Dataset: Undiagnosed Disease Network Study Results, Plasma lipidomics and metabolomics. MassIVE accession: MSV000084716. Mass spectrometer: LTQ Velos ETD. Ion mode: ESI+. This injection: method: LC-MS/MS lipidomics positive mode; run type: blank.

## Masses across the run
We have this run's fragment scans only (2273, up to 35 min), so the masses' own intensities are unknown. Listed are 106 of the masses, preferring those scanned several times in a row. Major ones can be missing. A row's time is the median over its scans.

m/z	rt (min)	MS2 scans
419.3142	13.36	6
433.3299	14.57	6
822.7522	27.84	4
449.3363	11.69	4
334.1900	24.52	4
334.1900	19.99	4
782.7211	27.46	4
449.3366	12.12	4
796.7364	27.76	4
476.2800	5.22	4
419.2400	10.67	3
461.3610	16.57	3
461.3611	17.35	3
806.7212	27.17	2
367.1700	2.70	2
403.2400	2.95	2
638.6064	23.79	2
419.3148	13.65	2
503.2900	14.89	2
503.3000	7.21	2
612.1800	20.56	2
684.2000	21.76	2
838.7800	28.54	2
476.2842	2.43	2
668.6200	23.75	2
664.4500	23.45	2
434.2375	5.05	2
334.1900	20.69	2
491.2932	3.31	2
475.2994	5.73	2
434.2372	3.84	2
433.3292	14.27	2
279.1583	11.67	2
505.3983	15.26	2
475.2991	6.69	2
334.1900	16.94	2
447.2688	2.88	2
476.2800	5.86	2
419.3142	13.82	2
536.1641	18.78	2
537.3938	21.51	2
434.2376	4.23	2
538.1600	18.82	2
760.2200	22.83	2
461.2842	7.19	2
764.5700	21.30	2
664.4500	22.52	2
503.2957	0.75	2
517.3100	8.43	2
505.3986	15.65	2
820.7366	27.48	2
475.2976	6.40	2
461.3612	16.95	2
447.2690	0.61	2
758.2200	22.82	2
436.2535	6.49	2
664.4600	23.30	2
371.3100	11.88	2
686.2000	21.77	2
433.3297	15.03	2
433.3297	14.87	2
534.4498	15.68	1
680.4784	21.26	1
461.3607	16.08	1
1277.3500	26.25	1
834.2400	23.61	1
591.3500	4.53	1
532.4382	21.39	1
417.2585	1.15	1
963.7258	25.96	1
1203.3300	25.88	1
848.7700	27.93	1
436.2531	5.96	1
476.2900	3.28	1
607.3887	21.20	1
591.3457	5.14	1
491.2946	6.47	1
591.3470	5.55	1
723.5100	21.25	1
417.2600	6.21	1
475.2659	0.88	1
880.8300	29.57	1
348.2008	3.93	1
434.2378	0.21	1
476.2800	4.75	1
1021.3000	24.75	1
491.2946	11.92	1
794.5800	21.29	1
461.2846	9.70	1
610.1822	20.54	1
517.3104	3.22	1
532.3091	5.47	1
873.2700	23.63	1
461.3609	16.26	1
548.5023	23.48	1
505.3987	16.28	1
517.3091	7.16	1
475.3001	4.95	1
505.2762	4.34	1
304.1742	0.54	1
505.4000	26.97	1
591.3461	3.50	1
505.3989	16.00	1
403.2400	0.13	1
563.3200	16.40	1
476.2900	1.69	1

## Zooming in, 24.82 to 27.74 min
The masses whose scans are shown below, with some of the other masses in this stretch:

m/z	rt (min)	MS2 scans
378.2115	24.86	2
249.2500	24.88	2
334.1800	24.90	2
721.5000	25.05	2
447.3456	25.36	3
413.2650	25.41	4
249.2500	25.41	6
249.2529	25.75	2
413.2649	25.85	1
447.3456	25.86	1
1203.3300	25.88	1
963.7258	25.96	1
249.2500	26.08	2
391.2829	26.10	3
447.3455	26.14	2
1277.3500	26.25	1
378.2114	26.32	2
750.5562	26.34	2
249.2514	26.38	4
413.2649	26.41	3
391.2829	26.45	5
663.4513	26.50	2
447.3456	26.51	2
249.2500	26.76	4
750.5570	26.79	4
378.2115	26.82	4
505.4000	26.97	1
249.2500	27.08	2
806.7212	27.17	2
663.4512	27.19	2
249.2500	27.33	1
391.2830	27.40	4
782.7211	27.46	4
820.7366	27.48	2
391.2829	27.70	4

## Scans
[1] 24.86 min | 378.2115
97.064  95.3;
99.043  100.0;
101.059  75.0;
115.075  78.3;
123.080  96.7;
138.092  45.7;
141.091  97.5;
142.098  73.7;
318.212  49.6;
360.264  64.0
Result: Best ion formula, uncertain: C17H32NO8+. A better scan would help confirm this. Confidence 0.79.
Assigned peaks: 97.064: C6H9O+; 99.043: C5H7O2+; 101.059: C5H9O2+; 115.075: C6H11O2+; 123.080: C8H11O+; 141.091: C8H13O2+

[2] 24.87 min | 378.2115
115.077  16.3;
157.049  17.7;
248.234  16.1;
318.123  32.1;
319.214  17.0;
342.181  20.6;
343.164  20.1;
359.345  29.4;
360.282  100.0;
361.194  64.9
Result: Best ion formula, uncertain: C17H32NO8+. A better scan would help confirm this.

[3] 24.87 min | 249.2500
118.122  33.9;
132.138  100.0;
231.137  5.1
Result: No formula scored well. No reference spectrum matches.

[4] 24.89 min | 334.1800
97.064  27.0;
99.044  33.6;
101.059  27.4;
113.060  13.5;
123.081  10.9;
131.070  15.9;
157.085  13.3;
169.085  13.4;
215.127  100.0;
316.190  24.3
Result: Small ions: 157.085 C8H13O3+, 131.070 C6H11O3+, 113.060 C6H9O2+, 99.044 C5H7O2+. No formula scored well. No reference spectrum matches.

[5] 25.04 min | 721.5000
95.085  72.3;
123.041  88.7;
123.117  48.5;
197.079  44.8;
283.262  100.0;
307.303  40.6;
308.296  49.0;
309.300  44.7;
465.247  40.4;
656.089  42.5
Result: Best ion formula, uncertain: C38H74O10P+.

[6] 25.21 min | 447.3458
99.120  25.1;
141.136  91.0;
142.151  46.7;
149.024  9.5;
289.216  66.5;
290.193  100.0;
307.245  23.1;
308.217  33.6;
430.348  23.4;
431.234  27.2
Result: Likely formula C28H46O4 ([M+H]+, ion C28H47O4+). Much of the strong signal is not assigned to this ion.

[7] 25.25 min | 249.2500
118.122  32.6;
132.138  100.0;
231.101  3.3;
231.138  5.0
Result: No formula scored well. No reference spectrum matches.

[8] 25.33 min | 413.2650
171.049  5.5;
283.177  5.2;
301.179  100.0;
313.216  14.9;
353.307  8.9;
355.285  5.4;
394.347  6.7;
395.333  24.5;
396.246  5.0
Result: Best ion formula, uncertain: C24H38NaO4+. Confidence 0.68.
Assigned peaks: 301.179: C19H25O3+; 313.216: C21H29O2+

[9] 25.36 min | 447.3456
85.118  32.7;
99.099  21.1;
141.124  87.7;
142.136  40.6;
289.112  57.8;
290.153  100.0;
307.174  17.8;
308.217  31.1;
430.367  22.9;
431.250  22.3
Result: Best ion formula, uncertain: C28H47O4+. Much of the strong signal is not assigned to this ion.

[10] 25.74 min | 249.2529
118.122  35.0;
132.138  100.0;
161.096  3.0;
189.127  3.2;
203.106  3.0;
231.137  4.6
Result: Small ions: 132.138 C7H18NO+, 118.122 C6H16NO+. No formula scored well. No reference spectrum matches.

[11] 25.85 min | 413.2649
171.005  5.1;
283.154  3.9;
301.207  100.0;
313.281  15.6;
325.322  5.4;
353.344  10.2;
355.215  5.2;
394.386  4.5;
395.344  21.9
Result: Best ion formula, uncertain: C24H38NaO4+. A better scan would help confirm this.

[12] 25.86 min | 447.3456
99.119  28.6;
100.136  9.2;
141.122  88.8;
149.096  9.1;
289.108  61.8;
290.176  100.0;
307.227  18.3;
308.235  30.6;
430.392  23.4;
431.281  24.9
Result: Best ion formula, uncertain: C28H47O4+. Much of the strong signal is not assigned to this ion.

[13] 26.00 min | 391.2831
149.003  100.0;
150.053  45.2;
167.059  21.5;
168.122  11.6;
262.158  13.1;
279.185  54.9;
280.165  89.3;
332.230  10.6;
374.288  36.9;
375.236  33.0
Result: Best ion formula, uncertain: C24H39O4+. Much of the strong signal is not assigned to this ion.

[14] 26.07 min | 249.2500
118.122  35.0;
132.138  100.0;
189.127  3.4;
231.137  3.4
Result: No formula scored well. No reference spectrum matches.

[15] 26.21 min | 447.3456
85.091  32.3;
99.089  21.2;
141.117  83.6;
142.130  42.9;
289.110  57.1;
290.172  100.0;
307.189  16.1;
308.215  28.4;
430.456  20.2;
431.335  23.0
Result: Best ion formula, uncertain: C28H47O4+. Much of the strong signal is not assigned to this ion.

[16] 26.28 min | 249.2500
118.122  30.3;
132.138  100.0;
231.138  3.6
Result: No formula scored well. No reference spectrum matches.

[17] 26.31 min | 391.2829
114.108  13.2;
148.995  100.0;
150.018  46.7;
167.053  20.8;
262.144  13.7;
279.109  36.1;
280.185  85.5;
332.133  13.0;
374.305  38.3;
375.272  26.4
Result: Best ion formula, uncertain: C24H39O4+. A better scan would help confirm this. Much of the strong signal is not assigned to this ion.

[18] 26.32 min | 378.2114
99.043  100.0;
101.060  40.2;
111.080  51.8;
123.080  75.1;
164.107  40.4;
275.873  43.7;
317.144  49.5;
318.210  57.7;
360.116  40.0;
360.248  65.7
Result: Best ion formula, uncertain: C17H32NO8+.

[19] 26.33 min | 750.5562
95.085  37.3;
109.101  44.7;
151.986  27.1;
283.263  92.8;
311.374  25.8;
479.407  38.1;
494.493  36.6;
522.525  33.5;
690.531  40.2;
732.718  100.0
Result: Small ions: 109.101 C8H13+, 95.085 C7H11+. No formula scored well. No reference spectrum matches.

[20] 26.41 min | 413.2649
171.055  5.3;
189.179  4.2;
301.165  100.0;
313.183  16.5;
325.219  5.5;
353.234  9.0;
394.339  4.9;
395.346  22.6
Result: Best ion formula, uncertain: C24H38NaO4+. A better scan would help confirm this.

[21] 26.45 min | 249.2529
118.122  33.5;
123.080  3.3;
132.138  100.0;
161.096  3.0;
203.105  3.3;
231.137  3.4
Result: Small ions: 132.138 C7H18NO+, 118.122 C6H16NO+. No formula scored well. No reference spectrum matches.

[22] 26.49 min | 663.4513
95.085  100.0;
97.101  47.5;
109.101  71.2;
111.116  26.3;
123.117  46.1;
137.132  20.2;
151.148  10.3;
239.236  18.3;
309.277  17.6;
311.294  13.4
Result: Likely Tris(2,4-di-tert-butylphenyl)phosphate, CC(C)(C)c1ccc(OP(=O)(Oc2ccc(C(C)(C)C)cc2C(C)(C)C)Oc2ccc(C(C)(C)C)cc2C(C)(C)C)c(C(C)(C)C)c1 (C42H63O4P, [M+H]+). A better scan would help confirm this. Confidence 0.73.
Candidates for C42H63O4P [M+H]+, with the chance of each: Tris(2,4-di-tert-butylphenyl)phosphate, CC(C)(C)c1ccc(OP(=O)(Oc2ccc(C(C)(C)C)cc2C(C)(C)C)Oc2ccc(C(C)(C)C)cc2C(C)(C)C)c(C(C)(C)C)c1 (0.73); not listed (0.27)
Assigned peaks: 95.085: C7H11+; 97.101: C7H13+; 109.101: C8H13+; 111.116: C8H15+; 123.117: C9H15+; 137.132: C10H17+; 151.148: C11H19+; 239.236: C16H31O+

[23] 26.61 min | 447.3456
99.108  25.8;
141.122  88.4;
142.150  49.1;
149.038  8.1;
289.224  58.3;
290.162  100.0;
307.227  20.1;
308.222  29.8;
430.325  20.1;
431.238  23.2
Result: Best ion formula, uncertain: C28H47O4+. Much of the strong signal is not assigned to this ion.

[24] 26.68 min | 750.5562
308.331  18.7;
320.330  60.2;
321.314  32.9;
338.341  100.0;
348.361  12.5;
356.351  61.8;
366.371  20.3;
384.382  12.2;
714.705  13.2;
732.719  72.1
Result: No formula scored well. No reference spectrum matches.

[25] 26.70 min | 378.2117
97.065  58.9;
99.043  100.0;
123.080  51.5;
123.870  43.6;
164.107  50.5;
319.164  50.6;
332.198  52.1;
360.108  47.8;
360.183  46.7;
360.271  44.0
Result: Best ion formula, uncertain: C17H32NO8+. This spectrum alone may not be enough to confirm it.

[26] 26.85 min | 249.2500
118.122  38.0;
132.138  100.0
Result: No formula scored well. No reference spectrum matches.

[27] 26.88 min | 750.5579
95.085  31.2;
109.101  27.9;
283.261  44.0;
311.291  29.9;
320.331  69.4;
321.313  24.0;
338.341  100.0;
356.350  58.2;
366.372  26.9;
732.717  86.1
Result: Small ions: 109.101 C8H13+, 95.085 C7H11+. No formula scored well. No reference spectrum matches.

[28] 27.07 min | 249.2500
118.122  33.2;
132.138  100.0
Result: No formula scored well. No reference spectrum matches.

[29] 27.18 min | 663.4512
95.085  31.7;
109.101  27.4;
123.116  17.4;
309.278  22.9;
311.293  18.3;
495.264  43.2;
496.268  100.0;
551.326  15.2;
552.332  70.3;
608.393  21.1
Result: Best ion formula, uncertain: C42H64O4P+.

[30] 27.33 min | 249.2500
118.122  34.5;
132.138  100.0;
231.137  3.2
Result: No formula scored well. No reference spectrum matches.

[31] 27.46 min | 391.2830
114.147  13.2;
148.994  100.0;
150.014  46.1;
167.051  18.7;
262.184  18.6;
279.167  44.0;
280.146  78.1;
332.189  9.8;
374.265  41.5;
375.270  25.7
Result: The ion is C24H39O4+. A better scan would help confirm this. Much of the strong signal is not assigned to this ion.

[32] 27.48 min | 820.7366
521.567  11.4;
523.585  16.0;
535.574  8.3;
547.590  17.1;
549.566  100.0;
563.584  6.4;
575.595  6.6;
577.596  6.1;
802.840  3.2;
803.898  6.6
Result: Best ion formula, uncertain: C51H98NO6+.

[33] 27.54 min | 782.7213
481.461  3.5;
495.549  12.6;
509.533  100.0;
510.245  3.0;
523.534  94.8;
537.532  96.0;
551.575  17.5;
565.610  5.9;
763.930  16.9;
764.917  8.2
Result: Best ion formula, uncertain: C48H96NO6+.

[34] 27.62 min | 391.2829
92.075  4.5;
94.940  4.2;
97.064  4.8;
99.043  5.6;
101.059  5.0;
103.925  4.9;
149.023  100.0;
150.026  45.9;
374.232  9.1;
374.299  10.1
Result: Likely formula C24H38O4 ([M+H]+, ion C24H39O4+). Confidence 0.76.
Assigned peaks: 97.064: C6H9O+; 99.043: C5H7O2+; 101.059: C5H9O2+; 149.023: C8H5O3+

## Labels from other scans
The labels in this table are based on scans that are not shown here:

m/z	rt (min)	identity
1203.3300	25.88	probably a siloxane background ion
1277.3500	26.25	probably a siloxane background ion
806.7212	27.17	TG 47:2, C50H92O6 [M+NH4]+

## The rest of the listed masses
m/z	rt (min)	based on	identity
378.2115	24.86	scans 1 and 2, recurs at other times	tentatively C17H32NO8+ (perhaps background, or a peak's tail)
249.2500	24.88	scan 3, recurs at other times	no label (perhaps background, or a peak's tail)
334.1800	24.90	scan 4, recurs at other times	no label (perhaps background, or a peak's tail)
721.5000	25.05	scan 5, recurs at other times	tentatively C38H74O10P+ (perhaps background, or a peak's tail)
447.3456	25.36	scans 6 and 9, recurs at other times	probably C28H46O4 [M+H]+ (the spectrum may be mixed) (perhaps background, or a peak's tail)
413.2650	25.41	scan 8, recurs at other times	tentatively C24H38NaO4+ (perhaps background, or a peak's tail)
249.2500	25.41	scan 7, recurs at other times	no label (perhaps background, or a peak's tail)
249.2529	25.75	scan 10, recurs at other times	no label (perhaps background, or a peak's tail)
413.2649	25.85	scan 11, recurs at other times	tentatively C24H38NaO4+ (perhaps background, or a peak's tail)
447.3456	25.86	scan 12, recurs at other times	tentatively C28H47O4+ (the spectrum may be mixed) (perhaps background, or a peak's tail)
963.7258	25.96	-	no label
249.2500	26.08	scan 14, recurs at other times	no label (perhaps background, or a peak's tail)
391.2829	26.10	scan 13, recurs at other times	tentatively C24H39O4+ (the spectrum may be mixed) (perhaps background, or a peak's tail)
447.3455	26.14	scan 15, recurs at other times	tentatively C28H47O4+ (the spectrum may be mixed) (perhaps background, or a peak's tail)
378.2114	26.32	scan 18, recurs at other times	tentatively C17H32NO8+ (perhaps background, or a peak's tail)
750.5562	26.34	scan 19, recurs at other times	no label (perhaps background, or a peak's tail)
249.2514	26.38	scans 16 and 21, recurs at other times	no label (perhaps background, or a peak's tail)
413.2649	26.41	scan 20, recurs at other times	tentatively C24H38NaO4+ (perhaps background, or a peak's tail)
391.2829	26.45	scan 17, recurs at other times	tentatively C24H39O4+ (the spectrum may be mixed) (perhaps background, or a peak's tail)
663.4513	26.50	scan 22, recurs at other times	likely Tris(2,4-di-tert-butylphenyl)phosphate, C42H63O4P [M+H]+, usually a lab contaminant (perhaps background, or a peak's tail)
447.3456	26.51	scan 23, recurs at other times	tentatively C28H47O4+ (the spectrum may be mixed) (perhaps background, or a peak's tail)
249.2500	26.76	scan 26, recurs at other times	no label (perhaps background, or a peak's tail)
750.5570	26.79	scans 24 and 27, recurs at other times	no label (perhaps background, or a peak's tail)
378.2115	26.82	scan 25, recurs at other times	tentatively C17H32NO8+ (perhaps background, or a peak's tail)
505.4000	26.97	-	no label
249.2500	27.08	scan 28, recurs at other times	no label (perhaps background, or a peak's tail)
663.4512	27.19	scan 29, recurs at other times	tentatively C42H64O4P+ (perhaps background, or a peak's tail)
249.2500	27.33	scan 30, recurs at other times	no label (perhaps background, or a peak's tail)
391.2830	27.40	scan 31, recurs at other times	probably C24H39O4+ (the spectrum may be mixed) (perhaps background, or a peak's tail)
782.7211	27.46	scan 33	tentatively C48H96NO6+
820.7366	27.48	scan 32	tentatively C51H98NO6+
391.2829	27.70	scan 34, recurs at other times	probably C24H38O4 [M+H]+ (perhaps background, or a peak's tail)